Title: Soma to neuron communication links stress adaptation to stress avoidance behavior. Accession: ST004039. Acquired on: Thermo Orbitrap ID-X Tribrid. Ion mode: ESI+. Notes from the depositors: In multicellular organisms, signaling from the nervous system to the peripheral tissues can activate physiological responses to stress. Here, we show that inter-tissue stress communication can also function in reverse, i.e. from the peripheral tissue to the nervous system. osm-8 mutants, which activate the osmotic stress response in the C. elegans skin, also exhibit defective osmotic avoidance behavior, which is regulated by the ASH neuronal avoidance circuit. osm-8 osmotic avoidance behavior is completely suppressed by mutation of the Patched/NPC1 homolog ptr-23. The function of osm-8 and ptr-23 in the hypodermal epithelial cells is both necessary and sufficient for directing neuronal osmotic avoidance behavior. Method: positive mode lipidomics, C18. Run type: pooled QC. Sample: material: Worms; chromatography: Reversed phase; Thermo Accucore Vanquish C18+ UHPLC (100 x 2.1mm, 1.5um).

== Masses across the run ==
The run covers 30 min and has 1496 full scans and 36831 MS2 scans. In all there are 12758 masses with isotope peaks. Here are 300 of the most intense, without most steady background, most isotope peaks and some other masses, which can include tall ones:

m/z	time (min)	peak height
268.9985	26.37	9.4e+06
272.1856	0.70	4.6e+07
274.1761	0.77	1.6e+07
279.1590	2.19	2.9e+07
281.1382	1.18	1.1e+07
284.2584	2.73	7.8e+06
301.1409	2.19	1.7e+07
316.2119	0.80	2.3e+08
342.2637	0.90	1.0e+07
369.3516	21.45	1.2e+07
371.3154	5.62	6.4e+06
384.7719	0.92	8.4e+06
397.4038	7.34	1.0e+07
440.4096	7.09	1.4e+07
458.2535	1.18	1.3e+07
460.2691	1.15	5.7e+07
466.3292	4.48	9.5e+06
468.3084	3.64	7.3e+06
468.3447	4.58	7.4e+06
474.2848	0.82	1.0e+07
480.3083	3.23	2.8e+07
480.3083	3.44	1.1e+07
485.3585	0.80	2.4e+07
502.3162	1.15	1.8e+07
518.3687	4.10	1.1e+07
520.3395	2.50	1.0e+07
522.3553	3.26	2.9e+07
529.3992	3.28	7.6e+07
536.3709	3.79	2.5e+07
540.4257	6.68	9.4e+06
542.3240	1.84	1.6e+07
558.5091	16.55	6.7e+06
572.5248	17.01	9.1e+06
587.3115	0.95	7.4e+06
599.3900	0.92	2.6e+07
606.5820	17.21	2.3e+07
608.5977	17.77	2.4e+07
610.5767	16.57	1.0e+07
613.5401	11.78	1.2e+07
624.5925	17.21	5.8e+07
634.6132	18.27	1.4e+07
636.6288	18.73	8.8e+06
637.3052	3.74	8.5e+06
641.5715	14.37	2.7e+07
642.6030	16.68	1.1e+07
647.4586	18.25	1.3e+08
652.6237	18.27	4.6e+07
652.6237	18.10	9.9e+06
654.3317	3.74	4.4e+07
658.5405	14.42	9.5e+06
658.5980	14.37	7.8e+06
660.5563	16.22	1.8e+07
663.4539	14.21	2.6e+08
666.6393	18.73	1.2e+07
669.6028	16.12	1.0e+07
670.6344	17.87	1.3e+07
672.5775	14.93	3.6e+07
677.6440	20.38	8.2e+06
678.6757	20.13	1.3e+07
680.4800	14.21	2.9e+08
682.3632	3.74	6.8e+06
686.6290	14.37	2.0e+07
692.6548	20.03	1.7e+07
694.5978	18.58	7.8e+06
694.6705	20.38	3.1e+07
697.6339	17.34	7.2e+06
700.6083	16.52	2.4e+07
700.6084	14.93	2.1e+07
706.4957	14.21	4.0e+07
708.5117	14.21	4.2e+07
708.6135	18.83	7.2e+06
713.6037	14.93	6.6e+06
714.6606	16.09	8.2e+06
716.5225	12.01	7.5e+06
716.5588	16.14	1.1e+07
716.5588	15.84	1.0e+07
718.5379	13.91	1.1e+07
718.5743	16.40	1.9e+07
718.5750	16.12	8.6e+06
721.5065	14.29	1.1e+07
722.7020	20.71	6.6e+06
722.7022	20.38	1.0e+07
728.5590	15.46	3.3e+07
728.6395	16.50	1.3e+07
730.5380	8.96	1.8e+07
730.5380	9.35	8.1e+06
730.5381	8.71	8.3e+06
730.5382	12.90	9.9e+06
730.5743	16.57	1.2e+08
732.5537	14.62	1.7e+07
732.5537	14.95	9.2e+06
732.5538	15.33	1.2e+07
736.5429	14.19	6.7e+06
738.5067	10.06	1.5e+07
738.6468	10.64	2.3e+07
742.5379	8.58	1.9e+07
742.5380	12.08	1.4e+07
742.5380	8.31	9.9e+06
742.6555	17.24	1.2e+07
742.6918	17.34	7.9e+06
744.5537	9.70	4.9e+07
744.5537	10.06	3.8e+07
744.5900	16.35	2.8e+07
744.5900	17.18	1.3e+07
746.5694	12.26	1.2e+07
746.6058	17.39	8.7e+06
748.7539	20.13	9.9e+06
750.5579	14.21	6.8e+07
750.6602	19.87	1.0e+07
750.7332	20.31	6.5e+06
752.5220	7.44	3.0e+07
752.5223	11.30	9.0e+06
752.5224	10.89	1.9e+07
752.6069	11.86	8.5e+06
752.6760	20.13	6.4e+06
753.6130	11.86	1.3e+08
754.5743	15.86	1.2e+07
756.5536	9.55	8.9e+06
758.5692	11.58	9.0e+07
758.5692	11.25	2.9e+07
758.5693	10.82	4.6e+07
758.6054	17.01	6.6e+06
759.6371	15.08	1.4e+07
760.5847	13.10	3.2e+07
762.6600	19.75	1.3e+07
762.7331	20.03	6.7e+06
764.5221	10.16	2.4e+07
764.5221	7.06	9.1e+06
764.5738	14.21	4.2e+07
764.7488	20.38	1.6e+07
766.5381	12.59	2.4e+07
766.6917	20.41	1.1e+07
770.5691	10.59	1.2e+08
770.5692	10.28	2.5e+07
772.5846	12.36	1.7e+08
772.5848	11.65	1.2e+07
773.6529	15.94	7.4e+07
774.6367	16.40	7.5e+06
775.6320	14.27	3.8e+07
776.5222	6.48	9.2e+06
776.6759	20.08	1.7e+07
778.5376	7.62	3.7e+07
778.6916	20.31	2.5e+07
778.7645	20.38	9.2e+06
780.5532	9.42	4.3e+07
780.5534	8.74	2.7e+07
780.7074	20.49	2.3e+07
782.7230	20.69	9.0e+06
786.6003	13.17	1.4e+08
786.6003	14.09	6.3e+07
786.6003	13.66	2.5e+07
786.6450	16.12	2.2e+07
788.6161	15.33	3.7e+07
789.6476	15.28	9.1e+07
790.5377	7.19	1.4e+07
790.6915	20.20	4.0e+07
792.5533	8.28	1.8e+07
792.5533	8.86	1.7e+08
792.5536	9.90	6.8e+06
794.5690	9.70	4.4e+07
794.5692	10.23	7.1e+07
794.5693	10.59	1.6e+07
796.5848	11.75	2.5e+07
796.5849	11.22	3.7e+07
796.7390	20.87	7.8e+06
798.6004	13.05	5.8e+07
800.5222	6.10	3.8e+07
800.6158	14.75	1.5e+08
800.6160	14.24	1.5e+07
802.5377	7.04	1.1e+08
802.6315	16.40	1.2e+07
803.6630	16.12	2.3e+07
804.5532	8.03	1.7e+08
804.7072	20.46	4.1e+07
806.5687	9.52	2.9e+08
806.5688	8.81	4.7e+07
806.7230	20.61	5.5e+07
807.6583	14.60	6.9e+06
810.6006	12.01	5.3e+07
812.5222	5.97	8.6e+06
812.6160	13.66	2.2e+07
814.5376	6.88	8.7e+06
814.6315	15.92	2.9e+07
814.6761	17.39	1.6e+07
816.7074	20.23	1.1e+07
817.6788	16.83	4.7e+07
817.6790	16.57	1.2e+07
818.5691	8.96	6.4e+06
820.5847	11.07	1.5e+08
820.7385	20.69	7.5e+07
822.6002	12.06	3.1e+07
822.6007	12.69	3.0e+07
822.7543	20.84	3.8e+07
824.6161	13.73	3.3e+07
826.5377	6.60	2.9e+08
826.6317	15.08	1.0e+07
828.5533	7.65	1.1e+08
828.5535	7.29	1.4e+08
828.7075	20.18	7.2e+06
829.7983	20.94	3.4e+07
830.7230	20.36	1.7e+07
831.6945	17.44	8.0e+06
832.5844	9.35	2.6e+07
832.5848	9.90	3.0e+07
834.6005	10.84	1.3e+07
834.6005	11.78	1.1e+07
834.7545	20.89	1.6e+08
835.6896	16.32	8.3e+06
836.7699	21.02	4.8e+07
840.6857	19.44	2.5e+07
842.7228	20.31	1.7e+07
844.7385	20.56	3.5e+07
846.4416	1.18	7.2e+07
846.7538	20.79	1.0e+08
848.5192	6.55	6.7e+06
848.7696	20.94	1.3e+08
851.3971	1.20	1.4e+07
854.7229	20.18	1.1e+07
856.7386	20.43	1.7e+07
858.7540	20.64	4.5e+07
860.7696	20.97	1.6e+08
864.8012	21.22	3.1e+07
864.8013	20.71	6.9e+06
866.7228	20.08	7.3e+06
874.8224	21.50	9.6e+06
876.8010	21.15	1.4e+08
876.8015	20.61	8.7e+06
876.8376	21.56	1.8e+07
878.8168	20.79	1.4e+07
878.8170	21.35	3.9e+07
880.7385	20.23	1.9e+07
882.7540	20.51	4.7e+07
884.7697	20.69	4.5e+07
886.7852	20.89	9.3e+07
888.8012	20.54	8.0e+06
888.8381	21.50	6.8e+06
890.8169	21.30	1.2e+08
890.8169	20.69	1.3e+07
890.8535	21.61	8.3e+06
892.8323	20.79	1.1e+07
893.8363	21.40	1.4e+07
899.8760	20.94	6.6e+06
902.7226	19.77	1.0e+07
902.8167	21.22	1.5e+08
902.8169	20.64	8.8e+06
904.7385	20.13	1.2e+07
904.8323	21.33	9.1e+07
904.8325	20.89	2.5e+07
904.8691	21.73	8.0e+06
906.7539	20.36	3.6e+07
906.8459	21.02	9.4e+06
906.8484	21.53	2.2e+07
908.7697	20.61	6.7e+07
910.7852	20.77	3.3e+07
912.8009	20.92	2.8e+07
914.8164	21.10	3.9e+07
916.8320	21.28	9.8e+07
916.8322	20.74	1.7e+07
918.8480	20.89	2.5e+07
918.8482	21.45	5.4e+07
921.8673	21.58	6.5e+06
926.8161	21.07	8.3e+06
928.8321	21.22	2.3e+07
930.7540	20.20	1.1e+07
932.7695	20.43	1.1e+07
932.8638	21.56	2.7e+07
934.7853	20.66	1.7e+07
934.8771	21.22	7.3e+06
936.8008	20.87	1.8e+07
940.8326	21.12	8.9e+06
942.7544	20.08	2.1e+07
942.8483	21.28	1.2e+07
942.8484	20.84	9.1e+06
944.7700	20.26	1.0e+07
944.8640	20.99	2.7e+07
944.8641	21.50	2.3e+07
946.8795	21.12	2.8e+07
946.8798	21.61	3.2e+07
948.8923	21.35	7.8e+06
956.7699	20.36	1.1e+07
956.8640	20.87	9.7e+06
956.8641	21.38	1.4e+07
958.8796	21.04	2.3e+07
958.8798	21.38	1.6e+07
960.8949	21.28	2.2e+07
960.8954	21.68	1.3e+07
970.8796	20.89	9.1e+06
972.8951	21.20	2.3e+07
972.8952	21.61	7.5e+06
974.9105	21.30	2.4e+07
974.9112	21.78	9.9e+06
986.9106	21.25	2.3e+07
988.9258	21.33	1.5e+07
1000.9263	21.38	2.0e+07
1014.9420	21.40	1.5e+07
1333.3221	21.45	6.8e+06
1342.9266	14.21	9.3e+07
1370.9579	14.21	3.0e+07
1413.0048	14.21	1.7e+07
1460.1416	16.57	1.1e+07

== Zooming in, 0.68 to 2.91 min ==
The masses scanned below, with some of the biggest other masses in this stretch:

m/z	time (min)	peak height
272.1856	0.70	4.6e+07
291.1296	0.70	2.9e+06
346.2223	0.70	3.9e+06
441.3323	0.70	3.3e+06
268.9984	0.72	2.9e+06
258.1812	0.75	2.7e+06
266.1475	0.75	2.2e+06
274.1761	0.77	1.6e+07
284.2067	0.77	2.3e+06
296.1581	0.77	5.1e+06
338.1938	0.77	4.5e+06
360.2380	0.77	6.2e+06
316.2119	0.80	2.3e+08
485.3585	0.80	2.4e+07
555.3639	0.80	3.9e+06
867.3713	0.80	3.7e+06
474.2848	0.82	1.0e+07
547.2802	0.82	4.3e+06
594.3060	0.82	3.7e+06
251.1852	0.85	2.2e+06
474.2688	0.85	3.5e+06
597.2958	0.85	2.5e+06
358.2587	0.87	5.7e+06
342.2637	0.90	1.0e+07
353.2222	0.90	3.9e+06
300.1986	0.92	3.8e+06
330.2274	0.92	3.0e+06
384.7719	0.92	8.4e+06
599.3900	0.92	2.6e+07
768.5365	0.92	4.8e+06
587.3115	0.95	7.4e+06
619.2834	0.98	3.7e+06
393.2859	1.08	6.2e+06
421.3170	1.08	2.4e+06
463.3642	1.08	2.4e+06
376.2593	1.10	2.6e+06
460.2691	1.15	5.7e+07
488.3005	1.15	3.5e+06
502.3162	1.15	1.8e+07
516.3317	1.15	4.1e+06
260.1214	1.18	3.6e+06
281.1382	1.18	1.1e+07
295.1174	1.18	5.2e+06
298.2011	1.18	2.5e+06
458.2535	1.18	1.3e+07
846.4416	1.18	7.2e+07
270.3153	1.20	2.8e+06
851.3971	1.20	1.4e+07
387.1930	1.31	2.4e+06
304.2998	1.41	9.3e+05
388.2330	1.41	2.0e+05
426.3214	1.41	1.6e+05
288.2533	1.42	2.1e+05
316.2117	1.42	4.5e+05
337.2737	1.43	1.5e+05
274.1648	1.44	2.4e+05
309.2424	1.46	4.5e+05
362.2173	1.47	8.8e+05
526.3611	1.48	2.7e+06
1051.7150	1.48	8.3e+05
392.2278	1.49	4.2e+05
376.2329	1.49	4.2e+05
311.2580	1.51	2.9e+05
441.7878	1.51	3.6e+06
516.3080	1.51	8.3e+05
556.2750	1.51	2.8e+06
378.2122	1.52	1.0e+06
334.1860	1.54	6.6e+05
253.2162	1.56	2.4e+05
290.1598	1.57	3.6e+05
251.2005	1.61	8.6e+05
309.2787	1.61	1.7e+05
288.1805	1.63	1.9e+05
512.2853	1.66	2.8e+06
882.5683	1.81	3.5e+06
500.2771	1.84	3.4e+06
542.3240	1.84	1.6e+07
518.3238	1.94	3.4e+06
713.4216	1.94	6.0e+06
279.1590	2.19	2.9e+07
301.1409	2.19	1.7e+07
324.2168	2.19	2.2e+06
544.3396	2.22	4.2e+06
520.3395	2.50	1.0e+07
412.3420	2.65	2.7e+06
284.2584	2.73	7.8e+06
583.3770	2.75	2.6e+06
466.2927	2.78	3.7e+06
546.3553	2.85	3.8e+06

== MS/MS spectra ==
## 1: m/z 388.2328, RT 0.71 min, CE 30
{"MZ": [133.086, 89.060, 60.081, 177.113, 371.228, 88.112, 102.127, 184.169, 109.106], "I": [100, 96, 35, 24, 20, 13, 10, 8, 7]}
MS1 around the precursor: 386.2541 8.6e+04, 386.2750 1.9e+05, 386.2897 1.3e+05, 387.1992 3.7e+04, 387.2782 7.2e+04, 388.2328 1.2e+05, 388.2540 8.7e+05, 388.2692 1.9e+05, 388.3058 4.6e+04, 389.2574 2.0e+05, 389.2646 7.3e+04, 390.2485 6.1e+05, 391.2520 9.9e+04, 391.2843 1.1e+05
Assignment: Best ion formula, uncertain: C19H34NO7+. This ion alone may not settle the call. The spectrum may be mixed.
Peak formulas, by exact mass: 60.081: C3H10N+ | 88.112: C5H14N+ | 89.060: C4H9O2+ | 102.127: C6H16N+ | 133.086: C6H13O3+ | 177.113: C8H17O4+ | 184.169: C11H22NO+

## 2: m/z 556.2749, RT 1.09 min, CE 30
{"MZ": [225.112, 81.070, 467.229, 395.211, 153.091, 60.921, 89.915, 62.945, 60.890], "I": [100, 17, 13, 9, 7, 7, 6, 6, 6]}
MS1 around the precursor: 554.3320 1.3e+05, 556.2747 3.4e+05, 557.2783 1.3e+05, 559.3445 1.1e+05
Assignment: Likely formula C27H38O11 ([M+NH4]+, ion C27H42NO11+). Class: Carboxylic acids and derivatives.
Structure candidates for C27H38O11 [M+NH4]+, most likely first: C=CC(=O)OCC(CC)(COCCC(=O)OCC(CC)(COC(=O)C=C)COC(=O)C=C)COC(=O)C=C 0.46 | C=CC(=O)OCCC(=O)OCC(CC)(COCC(CC)(COC(=O)C=C)COC(=O)C=C)COC(=O)C=C (in silico) 0.04 | other 0.50
Peak formulas, by exact mass: 81.070: C6H9+ | 153.091: C9H13O2+ | 225.112: C12H17O4+ | 467.229: C27H33NO6+•

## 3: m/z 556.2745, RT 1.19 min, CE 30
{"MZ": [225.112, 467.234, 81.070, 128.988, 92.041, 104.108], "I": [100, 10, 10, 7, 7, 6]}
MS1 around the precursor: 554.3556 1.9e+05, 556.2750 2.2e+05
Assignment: Likely formula C27H38O11 ([M+NH4]+, ion C27H42NO11+).
Structure candidates for C27H38O11 [M+NH4]+, most likely first: C=CC(=O)OCC(CC)(COCCC(=O)OCC(CC)(COC(=O)C=C)COC(=O)C=C)COC(=O)C=C 0.46 | C=CC(=O)OCCC(=O)OCC(CC)(COCC(CC)(COC(=O)C=C)COC(=O)C=C)COC(=O)C=C (in silico) 0.04 | other 0.50
Peak formulas, by exact mass: 81.070: C6H9+ | 225.112: C12H17O4+

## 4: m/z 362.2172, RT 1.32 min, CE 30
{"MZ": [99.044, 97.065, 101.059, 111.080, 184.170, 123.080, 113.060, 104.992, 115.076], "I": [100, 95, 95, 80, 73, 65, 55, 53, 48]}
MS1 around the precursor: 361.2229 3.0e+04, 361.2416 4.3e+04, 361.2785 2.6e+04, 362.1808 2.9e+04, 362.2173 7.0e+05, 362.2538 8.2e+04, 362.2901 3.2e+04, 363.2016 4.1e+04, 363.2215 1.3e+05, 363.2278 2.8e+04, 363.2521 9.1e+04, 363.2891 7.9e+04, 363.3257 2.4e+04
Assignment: Ion formula C17H32NO7+; adduct and structure open.
Peak formulas, by exact mass: 97.065: C6H9O+ | 99.044: C5H7O2+ | 101.059: C5H9O2+ | 111.080: C7H11O+ | 113.060: C6H9O2+ | 115.076: C6H11O2+ | 123.080: C8H11O+ | 184.170: C11H22NO+ loss of C6H10O6

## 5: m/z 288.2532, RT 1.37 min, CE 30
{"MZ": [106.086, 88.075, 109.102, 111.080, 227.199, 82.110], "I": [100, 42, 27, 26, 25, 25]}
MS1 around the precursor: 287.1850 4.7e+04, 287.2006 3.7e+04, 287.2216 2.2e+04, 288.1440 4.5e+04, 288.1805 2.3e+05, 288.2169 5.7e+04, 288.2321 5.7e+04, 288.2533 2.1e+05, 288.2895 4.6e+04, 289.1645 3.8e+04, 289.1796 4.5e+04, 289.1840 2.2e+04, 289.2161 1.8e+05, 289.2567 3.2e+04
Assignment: Lauryl diethanolamide, CCCCCCCCCCCC(=O)N(CCO)CCO or a close isomer (C16H33NO3, [M+H]+).
Structure candidates for C16H33NO3 [M+H]+, most likely first: Lauryl diethanolamide, CCCCCCCCCCCC(=O)N(CCO)CCO 0.15 | other 0.85
Peak formulas, by exact mass: 88.075: C4H10NO+ | 106.086: C4H12NO2+ loss of C12H22O | 109.102: C8H13+ | 111.080: C7H11O+ | 227.199: C14H27O2+ loss of C2H7NO

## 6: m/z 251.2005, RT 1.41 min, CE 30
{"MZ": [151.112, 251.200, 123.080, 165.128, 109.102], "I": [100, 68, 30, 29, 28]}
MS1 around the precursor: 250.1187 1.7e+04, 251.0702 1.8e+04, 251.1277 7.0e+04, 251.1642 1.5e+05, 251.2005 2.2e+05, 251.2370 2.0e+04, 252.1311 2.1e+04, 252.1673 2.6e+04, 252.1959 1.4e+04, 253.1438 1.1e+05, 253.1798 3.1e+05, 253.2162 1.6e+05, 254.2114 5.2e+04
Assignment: Ion formula C16H27O2+; adduct and structure open.
Peak formulas, by exact mass: 109.102: C8H13+ loss of C8H14O2 | 123.080: C8H11O+ loss of C8H16O | 151.112: C10H15O+ loss of C6H12O | 251.200: C16H27O2+ (precursor)

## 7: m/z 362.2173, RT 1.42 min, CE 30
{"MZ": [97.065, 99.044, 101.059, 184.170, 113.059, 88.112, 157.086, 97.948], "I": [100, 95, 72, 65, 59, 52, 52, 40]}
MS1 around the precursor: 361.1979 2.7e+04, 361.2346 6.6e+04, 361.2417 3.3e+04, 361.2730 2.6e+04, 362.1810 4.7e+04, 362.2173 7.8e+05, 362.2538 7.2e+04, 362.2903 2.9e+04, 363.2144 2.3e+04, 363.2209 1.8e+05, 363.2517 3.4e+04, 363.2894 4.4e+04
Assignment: Best ion formula, uncertain: C17H32NO7+.
Peak formulas, by exact mass: 88.112: C5H14N+ | 97.065: C6H9O+ | 99.044: C5H7O2+ | 101.059: C5H9O2+ | 113.059: C6H9O2+ | 157.086: C8H13O3+ | 184.170: C11H22NO+ loss of C6H10O6

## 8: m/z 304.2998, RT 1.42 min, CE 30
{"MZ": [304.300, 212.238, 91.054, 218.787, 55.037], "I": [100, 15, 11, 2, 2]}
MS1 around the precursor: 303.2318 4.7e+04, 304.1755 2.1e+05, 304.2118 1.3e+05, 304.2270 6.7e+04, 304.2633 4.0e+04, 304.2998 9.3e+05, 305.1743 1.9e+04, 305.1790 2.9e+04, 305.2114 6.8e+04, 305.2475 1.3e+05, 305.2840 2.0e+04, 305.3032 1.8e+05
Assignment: Ion formula C21H38N+; adduct and structure open. Class: Benzene and substituted derivatives.
Peak formulas, by exact mass: 91.054: C7H7+ | 212.238: C14H30N+ loss of C7H8 | 304.300: C21H38N+ (precursor)

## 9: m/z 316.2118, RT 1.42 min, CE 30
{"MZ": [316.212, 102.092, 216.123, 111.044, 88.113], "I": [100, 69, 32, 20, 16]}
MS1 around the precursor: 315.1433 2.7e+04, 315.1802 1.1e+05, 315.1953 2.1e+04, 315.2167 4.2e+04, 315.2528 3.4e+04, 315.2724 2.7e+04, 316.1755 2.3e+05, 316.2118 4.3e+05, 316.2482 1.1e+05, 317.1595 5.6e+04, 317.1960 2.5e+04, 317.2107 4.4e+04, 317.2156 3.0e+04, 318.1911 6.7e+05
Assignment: Best ion formula, uncertain: C16H30NO5+.
Structure candidates for C16H29NO5 [M+H]+, most likely first: COC(=O)CCC(=O)OCCN1C(C)(C)CC(O)CC1(C)C 0.26 | other 0.74
Peak formulas, by exact mass: 88.113: C5H14N+ | 102.092: C5H12NO+ | 111.044: C6H7O2+ | 216.123: C10H18NO4+ loss of C6H12O | 316.212: C16H30NO5+ (precursor)

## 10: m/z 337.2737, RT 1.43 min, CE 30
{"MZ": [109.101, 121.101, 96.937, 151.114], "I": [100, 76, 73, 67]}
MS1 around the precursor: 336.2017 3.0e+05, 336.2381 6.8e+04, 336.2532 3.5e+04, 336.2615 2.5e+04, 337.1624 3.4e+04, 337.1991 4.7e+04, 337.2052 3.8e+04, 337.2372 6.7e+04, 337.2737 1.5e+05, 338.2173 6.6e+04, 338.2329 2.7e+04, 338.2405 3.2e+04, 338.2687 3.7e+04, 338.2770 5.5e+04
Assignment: Ion formula C21H37O3+; adduct and structure open.
Peak formulas, by exact mass: 109.101: C8H13+ | 121.101: C9H13+

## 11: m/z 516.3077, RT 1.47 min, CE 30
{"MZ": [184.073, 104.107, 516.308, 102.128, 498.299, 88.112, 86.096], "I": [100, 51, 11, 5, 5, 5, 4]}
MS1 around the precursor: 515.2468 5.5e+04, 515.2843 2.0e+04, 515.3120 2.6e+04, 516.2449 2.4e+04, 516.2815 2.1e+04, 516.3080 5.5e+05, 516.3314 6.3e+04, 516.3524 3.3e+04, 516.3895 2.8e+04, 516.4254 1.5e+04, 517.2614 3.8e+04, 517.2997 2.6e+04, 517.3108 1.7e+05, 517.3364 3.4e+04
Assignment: Level 3: LPC 18:4 | C26H46NO7P | [M+H]+.
Peak formulas, by exact mass: 86.096: C5H12N+ | 88.112: C5H14N+ | 102.128: C6H16N+ | 104.107: C5H14NO+ | 184.073: C5H15NO4P+ | 498.299: C26H45NO6P+ loss of H2O | 516.308: C26H47NO7P+ (precursor)

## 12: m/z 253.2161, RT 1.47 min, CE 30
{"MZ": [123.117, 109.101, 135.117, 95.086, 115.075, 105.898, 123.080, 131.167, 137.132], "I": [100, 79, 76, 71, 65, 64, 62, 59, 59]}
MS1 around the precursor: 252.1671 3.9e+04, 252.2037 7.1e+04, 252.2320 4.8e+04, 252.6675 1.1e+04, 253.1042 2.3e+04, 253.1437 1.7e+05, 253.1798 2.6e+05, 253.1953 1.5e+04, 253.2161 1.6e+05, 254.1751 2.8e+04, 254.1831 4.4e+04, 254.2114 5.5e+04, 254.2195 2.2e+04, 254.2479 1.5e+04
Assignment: Ion formula C16H29O2+; adduct and structure open.
Peak formulas, by exact mass: 95.086: C7H11+ loss of C9H18O2 | 109.101: C8H13+ loss of C8H16O2 | 115.075: C6H11O2+ loss of C10H18 | 123.080: C8H11O+ loss of C8H18O | 123.117: C9H15+ loss of C7H14O2 | 135.117: C10H15+ loss of C6H14O2 | 137.132: C10H17+ loss of C6H12O2

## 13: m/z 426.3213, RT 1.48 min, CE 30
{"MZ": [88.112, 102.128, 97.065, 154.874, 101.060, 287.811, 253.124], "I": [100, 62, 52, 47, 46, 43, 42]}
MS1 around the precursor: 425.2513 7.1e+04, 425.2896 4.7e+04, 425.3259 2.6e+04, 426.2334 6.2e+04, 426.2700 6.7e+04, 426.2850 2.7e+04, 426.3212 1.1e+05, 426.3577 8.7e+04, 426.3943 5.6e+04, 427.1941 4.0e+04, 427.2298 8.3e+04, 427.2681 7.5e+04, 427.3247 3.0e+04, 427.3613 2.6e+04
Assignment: Ion formula C24H44NO5+; adduct and structure open.
Structure candidates for C24H40O5 [M+NH4]+, most likely first: Muricholic acid, CC(CCC(=O)O)C1CCC2C3C(O)C(O)C4CC(O)CCC4(C)C3CCC12C 0.12 | other 0.88
Peak formulas, by exact mass: 88.112: C5H14N+ | 97.065: C6H9O+ | 101.060: C5H9O2+ | 102.128: C6H16N+

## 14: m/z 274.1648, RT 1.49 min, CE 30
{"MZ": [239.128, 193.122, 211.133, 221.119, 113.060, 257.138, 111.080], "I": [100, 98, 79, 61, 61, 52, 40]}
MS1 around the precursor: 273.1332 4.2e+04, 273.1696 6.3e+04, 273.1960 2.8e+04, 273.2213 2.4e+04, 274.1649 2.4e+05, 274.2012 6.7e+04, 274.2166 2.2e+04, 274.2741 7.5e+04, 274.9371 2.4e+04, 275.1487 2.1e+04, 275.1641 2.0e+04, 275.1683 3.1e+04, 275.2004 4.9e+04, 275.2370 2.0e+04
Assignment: Likely formula C13H20O5 ([M+NH4]+, ion C13H24NO5+).
Structure candidates for C13H20O5 [M+NH4]+, most likely first: CC1CC(C)(C2OC(=O)C(C)C(O)C2C)OC1=O 0.19 | CC(=O)C1(C)CC2(O)CC(C)(C(C)=O)OC2(C)O1 0.08 | other 0.73
Peak formulas, by exact mass: 111.080: C7H11O+ loss of C6H13NO4 | 113.060: C6H9O2+ loss of C7H15NO3 | 193.122: C12H17O2+ | 211.133: C12H19O3+ loss of CH5NO2 | 239.128: C13H19O4+ loss of H2O + NH3 | 257.138: C13H21O5+ loss of NH3

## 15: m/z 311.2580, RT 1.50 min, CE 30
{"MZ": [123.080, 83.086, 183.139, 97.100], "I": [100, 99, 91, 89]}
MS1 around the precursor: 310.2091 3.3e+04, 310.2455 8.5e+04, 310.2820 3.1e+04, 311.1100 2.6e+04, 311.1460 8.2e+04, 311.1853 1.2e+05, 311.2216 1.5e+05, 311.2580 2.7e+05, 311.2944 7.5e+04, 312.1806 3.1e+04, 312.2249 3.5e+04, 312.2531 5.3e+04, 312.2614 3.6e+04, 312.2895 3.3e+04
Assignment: Ion formula C19H35O3+; adduct and structure open.
Peak formulas, by exact mass: 83.086: C6H11+ | 123.080: C8H11O+ loss of C11H24O2

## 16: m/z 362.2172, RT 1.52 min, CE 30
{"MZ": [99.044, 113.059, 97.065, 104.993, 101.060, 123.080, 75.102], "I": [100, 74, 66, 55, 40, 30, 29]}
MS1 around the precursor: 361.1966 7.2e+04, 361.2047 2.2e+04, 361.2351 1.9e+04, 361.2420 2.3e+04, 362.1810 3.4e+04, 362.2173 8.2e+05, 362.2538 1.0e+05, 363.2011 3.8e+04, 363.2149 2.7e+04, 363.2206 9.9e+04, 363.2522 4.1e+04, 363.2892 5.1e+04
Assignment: Ion formula C17H32NO7+; adduct and structure open.
Structure candidates for C17H28O7 [M+NH4]+, most likely first: [6-oxo-6-(2-prop-2-enoyloxyethoxy)hexyl] 6-hydroxyhexanoate, C=CC(=O)OCCOC(=O)CCCCCOC(=O)CCCCCO 0.11 | C=CC(=O)OCCCOC(C1COC(C)(C)O1)C1COC(C)(C)O1 0.04 | other 0.85
Peak formulas, by exact mass: 97.065: C6H9O+ | 99.044: C5H7O2+ | 101.060: C5H9O2+ | 113.059: C6H9O2+ | 123.080: C8H11O+

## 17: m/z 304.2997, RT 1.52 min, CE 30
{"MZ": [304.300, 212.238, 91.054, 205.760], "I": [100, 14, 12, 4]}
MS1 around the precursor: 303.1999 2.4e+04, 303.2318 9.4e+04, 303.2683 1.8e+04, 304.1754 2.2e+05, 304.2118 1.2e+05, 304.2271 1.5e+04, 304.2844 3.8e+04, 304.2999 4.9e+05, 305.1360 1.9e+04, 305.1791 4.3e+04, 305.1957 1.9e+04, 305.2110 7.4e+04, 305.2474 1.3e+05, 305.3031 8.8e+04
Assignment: Ion formula C21H38N+; adduct and structure open.
Peak formulas, by exact mass: 91.054: C7H7+ | 212.238: C14H30N+ loss of C7H8 | 304.300: C21H38N+ (precursor)

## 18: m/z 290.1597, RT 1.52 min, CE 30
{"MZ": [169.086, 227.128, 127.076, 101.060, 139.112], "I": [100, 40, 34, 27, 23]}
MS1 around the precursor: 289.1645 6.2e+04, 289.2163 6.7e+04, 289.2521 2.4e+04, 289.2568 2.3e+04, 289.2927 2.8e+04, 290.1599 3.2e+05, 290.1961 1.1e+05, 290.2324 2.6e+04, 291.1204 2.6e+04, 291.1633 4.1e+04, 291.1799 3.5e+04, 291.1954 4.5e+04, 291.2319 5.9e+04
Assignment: Ion formula C13H24NO6+; adduct and structure open.
Peak formulas, by exact mass: 101.060: C5H9O2+ loss of C8H15NO4 | 127.076: C7H11O2+ loss of C6H13NO4 | 139.112: C9H15O+ loss of C4H9NO5 | 169.086: C9H13O3+ loss of C4H11NO3 | 227.128: C12H19O4+ loss of CH5NO2

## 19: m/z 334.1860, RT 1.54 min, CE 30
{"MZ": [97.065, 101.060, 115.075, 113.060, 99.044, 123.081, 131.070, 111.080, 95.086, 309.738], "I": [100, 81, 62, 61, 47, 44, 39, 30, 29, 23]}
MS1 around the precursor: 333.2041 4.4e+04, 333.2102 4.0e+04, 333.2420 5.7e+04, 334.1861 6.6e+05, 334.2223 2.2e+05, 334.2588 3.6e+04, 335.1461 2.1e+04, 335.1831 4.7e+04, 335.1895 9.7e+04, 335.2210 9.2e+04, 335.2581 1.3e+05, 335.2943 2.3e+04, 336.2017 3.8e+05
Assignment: Ion formula C15H28NO7+; adduct and structure open.
Peak formulas, by exact mass: 95.086: C7H11+ | 97.065: C6H9O+ | 99.044: C5H7O2+ | 101.060: C5H9O2+ | 111.080: C7H11O+ | 113.060: C6H9O2+ | 115.075: C6H11O2+ | 123.081: C8H11O+ | 131.070: C6H11O3+

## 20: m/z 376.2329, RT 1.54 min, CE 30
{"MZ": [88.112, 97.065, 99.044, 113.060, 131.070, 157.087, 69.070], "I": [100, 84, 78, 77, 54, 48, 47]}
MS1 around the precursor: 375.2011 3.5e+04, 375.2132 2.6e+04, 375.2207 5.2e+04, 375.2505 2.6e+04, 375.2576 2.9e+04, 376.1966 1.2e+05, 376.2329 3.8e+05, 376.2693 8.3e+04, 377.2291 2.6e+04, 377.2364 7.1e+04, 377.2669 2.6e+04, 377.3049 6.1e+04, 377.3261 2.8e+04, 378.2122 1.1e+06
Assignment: Best ion formula, uncertain: C18H34NO7+.
Peak formulas, by exact mass: 69.070: C5H9+ | 88.112: C5H14N+ | 97.065: C6H9O+ | 99.044: C5H7O2+ | 113.060: C6H9O2+ | 131.070: C6H11O3+

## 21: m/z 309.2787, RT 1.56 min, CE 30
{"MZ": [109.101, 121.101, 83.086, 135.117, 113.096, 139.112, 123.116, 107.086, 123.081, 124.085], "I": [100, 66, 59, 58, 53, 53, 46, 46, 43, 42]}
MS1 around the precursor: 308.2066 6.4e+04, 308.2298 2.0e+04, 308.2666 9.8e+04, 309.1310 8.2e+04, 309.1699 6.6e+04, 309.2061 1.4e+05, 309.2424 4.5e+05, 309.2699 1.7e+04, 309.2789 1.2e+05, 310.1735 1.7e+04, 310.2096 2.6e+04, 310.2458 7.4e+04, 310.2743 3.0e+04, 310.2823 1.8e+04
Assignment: Ion formula C20H37O2+; adduct and structure open.
Peak formulas, by exact mass: 83.086: C6H11+ | 107.086: C8H11+ | 109.101: C8H13+ | 113.096: C7H13O+ loss of C13H24O | 121.101: C9H13+ loss of C11H24O2 | 123.081: C8H11O+ loss of C12H26O | 123.116: C9H15+ loss of C11H22O2 | 135.117: C10H15+ loss of C10H22O2 | 139.112: C9H15O+ loss of C11H22O

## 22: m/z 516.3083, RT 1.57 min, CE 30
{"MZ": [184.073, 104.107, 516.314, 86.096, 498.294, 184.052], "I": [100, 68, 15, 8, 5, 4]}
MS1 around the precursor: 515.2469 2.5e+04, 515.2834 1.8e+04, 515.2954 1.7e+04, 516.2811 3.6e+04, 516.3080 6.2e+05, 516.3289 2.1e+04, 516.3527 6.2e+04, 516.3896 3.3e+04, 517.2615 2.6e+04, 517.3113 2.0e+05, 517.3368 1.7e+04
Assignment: Lipid: LPC 18:4 (C26H46NO7P, [M+H]+). Double-bond position and branching are not determined.
Peak formulas, by exact mass: 86.096: C5H12N+ | 104.107: C5H14NO+ | 184.073: C5H15NO4P+ | 516.314: C26H47NO7P+ (precursor)

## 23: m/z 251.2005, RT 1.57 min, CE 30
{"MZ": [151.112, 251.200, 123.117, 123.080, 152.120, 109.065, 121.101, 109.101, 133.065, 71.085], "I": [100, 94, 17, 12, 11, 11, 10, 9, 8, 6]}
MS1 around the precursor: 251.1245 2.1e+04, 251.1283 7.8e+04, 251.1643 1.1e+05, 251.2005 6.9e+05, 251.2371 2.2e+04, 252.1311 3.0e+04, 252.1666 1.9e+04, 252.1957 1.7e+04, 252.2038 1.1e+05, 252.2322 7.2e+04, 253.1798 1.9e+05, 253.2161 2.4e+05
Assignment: Ion formula C16H27O2+; adduct and structure open.
Peak formulas, by exact mass: 71.085: C5H11+ loss of C11H16O2 | 109.065: C7H9O+ loss of C9H18O | 109.101: C8H13+ loss of C8H14O2 | 121.101: C9H13+ loss of C7H14O2 | 123.080: C8H11O+ loss of C8H16O | 123.117: C9H15+ loss of C7H12O2 | 133.065: C9H9O+ | 151.112: C10H15O+ loss of C6H12O | 251.200: C16H27O2+ (precursor)

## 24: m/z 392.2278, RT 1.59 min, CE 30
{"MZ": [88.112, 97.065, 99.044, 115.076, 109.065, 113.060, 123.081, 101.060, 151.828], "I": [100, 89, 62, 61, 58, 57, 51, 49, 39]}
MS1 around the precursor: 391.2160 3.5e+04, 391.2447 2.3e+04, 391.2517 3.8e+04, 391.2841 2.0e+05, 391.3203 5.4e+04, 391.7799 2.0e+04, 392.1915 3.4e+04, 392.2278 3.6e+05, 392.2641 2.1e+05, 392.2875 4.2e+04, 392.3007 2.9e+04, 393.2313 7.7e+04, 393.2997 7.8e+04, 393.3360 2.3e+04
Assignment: Best ion formula, uncertain: C18H34NO8+.
Peak formulas, by exact mass: 88.112: C5H14N+ | 97.065: C6H9O+ | 99.044: C5H7O2+ | 101.060: C5H9O2+ | 109.065: C7H9O+ | 113.060: C6H9O2+ | 115.076: C6H11O2+ | 123.081: C8H11O+

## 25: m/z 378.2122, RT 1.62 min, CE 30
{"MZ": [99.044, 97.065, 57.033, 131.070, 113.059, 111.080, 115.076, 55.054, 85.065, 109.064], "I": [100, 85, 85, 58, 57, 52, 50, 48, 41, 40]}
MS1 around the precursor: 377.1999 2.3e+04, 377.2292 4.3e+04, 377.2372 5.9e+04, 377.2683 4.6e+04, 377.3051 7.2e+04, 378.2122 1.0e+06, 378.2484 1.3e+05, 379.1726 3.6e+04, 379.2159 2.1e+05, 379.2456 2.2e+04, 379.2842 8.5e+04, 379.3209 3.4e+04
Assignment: Ion formula C17H32NO8+; adduct and structure open.
Peak formulas, by exact mass: 55.054: C4H7+ | 57.033: C3H5O+ | 85.065: C5H9O+ | 97.065: C6H9O+ | 99.044: C5H7O2+ | 109.064: C7H9O+ | 111.080: C7H11O+ | 113.059: C6H9O2+ | 115.076: C6H11O2+ | 131.070: C6H11O3+

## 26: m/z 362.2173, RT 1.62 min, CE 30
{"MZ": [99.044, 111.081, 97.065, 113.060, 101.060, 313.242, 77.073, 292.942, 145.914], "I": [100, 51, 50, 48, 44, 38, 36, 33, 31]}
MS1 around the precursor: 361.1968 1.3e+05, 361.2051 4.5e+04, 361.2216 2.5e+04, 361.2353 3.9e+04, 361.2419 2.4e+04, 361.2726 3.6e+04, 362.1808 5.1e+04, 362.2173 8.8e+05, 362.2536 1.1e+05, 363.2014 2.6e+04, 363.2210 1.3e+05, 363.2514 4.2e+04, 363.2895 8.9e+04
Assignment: Ion formula C17H32NO7+; adduct and structure open.
Structure candidates for C17H28O7 [M+NH4]+, most likely first: [6-oxo-6-(2-prop-2-enoyloxyethoxy)hexyl] 6-hydroxyhexanoate, C=CC(=O)OCCOC(=O)CCCCCOC(=O)CCCCCO 0.11 | C=CC(=O)OCCCOC(C1COC(C)(C)O1)C1COC(C)(C)O1 0.04 | other 0.85
Peak formulas, by exact mass: 97.065: C6H9O+ | 99.044: C5H7O2+ | 101.060: C5H9O2+ | 111.081: C7H11O+ | 113.060: C6H9O2+

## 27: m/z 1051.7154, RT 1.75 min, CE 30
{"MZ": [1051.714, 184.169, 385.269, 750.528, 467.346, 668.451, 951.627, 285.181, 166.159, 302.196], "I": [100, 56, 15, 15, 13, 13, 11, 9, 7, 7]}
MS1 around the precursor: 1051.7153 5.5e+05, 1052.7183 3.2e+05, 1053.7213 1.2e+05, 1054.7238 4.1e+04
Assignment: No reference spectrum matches. Formula: undetermined. Small ions: 166.159 C11H20N+.

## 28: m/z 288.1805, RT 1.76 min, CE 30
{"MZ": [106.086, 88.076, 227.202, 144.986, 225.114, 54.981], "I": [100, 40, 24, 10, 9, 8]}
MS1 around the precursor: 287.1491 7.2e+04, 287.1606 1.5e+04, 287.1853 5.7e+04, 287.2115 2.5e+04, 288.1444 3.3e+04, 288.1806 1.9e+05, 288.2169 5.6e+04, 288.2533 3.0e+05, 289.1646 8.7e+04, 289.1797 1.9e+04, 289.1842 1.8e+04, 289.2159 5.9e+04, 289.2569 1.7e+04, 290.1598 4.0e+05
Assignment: Ion formula C14H26NO5+; adduct and structure open. This scan alone may not settle the call. The spectrum may be mixed.
Peak formulas, by exact mass: 88.076: C4H10NO+ | 106.086: C4H12NO2+ loss of C10H14O3

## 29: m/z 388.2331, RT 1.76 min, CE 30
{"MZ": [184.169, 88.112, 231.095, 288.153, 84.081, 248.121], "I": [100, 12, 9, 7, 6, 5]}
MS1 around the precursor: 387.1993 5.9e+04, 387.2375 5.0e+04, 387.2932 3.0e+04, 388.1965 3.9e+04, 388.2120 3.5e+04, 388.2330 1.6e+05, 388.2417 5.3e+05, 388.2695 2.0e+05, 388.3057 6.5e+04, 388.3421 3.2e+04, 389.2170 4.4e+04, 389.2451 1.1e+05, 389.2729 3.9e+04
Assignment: Best ion formula, uncertain: C19H34NO7+. This scan alone may not settle the call. The spectrum may be mixed.
Peak formulas, by exact mass: 84.081: C5H10N+ | 88.112: C5H14N+ | 184.169: C11H22NO+

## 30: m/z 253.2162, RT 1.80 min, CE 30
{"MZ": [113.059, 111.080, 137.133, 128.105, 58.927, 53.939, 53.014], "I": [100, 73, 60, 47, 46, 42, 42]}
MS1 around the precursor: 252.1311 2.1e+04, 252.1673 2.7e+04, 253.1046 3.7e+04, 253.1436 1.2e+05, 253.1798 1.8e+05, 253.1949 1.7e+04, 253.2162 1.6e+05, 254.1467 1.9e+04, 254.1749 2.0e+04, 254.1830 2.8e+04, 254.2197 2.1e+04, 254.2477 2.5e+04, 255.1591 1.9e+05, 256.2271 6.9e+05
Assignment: Ion formula C16H29O2+; adduct and structure open.
Structure candidates for C16H28O2 [M+H]+, most likely first: Linalyl hexanoate, C=CC(C)(CCC=C(C)C)OC(=O)CCCCC 0.24 | 3,7-Dimethyl-2,6-octadienyl hexanoate, CCCCCC(=O)OCC=C(C)CCC=C(C)C 0.06 | other 0.70
Peak formulas, by exact mass: 111.080: C7H11O+ loss of C9H18O | 113.059: C6H9O2+ loss of C10H20 | 137.133: C10H17+ loss of C6H12O2

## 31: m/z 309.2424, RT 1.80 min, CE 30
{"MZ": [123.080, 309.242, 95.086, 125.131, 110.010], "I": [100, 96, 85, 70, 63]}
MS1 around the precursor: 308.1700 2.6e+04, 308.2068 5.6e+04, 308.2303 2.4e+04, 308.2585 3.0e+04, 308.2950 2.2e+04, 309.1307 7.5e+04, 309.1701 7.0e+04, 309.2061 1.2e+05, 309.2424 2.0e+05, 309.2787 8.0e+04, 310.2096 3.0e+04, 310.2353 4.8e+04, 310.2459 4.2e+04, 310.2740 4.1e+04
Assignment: Best ion formula, uncertain: C19H33O3+. The spectrum may be mixed.
Structure candidates for C19H32O3 [M+H]+, most likely first: CCCCC(CC)CC1(CC)C=C(CC)C(=CC(=O)OC)O1 0.18 | CC=CCC(C)C(O)C(C)C(O)CC1CC(=O)C=CC1CC 0.06 | other 0.76
Peak formulas, by exact mass: 95.086: C7H11+ | 123.080: C8H11O+ loss of C11H22O2 | 309.242: C19H33O3+ (precursor)

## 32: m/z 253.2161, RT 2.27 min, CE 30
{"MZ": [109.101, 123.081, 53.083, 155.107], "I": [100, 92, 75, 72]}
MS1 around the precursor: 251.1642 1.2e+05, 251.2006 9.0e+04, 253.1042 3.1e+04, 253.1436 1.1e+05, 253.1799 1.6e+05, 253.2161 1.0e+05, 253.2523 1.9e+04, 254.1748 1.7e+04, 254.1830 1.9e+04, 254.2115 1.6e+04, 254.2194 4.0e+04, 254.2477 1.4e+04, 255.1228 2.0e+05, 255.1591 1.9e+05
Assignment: Ion formula C16H29O2+; adduct and structure open.
Peak formulas, by exact mass: 109.101: C8H13+ loss of C8H16O2 | 123.081: C8H11O+ loss of C8H18O | 155.107: C9H15O2+ loss of C7H14

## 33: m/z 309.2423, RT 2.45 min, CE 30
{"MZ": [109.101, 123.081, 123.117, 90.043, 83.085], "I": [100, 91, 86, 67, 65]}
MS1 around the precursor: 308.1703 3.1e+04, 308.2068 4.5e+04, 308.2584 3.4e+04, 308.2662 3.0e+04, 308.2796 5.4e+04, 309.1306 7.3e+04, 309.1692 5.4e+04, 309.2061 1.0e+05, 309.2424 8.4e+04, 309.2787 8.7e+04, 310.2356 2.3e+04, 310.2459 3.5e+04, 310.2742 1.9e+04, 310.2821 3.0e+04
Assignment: Best ion formula, uncertain: C19H33O3+. The spectrum may be mixed.
Structure candidates for C19H32O3 [M+H]+, most likely first: C=CC(C)(C)CCC(C)=CCC(C)(CC)C(=O)OCC1CO1 0.05 | 3-pentadec-1-enyloxolane-2,5-dione, CCCCCCCCCCCCCC=CC1CC(=O)OC1=O 0.04 | CC(C)=CCCC(C)=CCCC1(C)OC(C(C)(C)C)OC1=O 0.04 | other 0.87
Peak formulas, by exact mass: 83.085: C6H11+ | 109.101: C8H13+ | 123.081: C8H11O+ loss of C11H22O2 | 123.117: C9H15+ loss of C10H18O3

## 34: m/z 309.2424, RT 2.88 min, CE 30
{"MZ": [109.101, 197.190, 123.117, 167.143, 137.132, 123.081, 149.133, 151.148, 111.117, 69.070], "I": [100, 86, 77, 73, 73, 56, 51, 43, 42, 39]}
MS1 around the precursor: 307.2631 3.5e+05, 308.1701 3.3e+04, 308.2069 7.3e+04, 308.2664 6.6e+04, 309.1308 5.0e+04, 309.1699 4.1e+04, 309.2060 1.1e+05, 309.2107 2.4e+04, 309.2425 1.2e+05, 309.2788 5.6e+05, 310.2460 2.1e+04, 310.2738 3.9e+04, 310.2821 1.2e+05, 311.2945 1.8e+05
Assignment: Best ion formula, uncertain: C19H33O3+. The spectrum may be mixed.
Peak formulas, by exact mass: 69.070: C5H9+ | 109.101: C8H13+ | 111.117: C8H15+ loss of C11H18O3 | 123.081: C8H11O+ loss of C11H22O2 | 123.117: C9H15+ loss of C10H18O3 | 137.132: C10H17+ loss of C9H16O3 | 149.133: C11H17+ loss of C8H16O3 | 151.148: C11H19+ loss of C8H14O3 | 167.143: C11H19O+ loss of C8H14O2 | 197.190: C13H25O+ loss of C6H8O2

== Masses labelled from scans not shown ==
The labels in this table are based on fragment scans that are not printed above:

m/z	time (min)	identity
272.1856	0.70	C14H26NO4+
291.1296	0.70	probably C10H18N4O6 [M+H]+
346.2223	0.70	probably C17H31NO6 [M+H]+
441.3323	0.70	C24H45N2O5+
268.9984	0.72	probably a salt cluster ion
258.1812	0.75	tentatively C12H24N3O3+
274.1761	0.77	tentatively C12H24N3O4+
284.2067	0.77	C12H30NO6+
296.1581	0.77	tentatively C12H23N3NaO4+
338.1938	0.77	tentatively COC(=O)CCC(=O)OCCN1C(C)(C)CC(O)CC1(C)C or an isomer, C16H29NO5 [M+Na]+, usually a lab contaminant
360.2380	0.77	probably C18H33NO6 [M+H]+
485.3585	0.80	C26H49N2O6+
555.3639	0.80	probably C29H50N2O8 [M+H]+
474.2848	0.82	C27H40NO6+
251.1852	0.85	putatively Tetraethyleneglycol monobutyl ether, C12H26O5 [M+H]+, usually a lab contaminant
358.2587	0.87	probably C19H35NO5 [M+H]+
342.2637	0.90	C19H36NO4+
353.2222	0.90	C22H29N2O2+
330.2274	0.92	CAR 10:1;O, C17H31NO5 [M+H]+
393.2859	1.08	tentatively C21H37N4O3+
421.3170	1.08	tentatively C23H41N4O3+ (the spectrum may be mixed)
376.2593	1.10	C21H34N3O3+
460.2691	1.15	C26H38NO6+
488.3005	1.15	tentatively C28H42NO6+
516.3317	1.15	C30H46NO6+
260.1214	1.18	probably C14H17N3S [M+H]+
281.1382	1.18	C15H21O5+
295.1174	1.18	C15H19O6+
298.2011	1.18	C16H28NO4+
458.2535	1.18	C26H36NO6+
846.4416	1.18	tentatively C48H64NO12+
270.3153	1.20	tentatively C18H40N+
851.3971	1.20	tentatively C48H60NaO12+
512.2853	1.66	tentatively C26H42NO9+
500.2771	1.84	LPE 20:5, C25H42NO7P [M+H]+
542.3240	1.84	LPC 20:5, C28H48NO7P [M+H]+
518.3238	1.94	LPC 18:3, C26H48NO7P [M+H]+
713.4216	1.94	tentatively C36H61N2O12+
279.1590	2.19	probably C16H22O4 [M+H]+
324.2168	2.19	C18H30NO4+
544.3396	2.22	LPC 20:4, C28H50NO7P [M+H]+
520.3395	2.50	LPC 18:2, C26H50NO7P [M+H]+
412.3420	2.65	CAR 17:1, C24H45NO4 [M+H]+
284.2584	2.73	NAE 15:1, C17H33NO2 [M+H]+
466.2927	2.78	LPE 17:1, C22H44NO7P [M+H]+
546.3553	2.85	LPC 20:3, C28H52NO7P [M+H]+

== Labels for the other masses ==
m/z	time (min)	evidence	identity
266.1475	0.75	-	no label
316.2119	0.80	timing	probably [M+H]+ of the molecule that gives 338.1938 (tentatively COC(=O)CCC(=O)OCCN1C(C)(C)CC(O)CC1(C)C or an isomer), usually a lab contaminant
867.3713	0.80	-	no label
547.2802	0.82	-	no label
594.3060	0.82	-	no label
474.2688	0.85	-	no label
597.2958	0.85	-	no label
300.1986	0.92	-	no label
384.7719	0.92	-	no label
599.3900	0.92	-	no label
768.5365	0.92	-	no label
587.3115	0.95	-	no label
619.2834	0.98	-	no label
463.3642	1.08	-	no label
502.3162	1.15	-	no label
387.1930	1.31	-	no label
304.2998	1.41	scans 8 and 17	C21H38N+
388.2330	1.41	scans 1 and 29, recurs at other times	tentatively C19H34NO7+ (the spectrum may be mixed) (perhaps background, or a peak's tail)
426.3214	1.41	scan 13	C24H44NO5+
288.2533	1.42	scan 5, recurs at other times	Lauryl diethanolamide or an isomer, C16H33NO3 [M+H]+, usually a lab contaminant (perhaps background, or a peak's tail)
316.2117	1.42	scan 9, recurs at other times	tentatively C16H30NO5+ (perhaps background, or a peak's tail)
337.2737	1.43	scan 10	C21H37O3+
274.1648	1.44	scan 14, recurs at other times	probably C13H20O5 [M+NH4]+ (perhaps background, or a peak's tail)
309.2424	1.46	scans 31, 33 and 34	tentatively C19H33O3+ (the spectrum may be mixed)
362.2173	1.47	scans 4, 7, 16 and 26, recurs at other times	C17H32NO7+ (perhaps background, or a peak's tail)
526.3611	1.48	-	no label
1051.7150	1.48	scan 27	no label
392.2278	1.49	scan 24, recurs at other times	tentatively C18H34NO8+ (perhaps background, or a peak's tail)
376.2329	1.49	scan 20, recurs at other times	tentatively C18H34NO7+ (perhaps background, or a peak's tail)
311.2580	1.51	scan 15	C19H35O3+
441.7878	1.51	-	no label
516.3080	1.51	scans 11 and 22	LPC 18:4, C26H46NO7P [M+H]+
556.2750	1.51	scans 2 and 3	probably C27H38O11 [M+NH4]+
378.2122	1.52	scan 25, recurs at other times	C17H32NO8+ (perhaps background, or a peak's tail)
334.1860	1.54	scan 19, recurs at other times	C15H28NO7+ (perhaps background, or a peak's tail)
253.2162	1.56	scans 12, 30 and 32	C16H29O2+
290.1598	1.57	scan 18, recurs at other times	C13H24NO6+ (perhaps background, or a peak's tail)
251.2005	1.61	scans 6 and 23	C16H27O2+
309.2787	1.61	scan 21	C20H37O2+
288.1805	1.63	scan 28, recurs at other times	probably C14H26NO5+ (the spectrum may be mixed) (perhaps background, or a peak's tail)
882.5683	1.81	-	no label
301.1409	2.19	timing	probably [M+Na]+ of the molecule that gives 279.1590 (C16H22O4)
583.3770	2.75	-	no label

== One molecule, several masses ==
- At 0.77 min, 2 masses probably come from one molecule, tentatively COC(=O)CCC(=O)OCCN1C(C)(C)CC(O)CC1(C)C or an isomer (C16H29NO5), usually a lab contaminant: 338.1938 [M+Na]+ and 316.2119 [M+H]+.
- At 2.19 min, 2 masses probably come from one molecule, C16H22O4: 279.1590 [M+H]+ and 301.1409 [M+Na]+.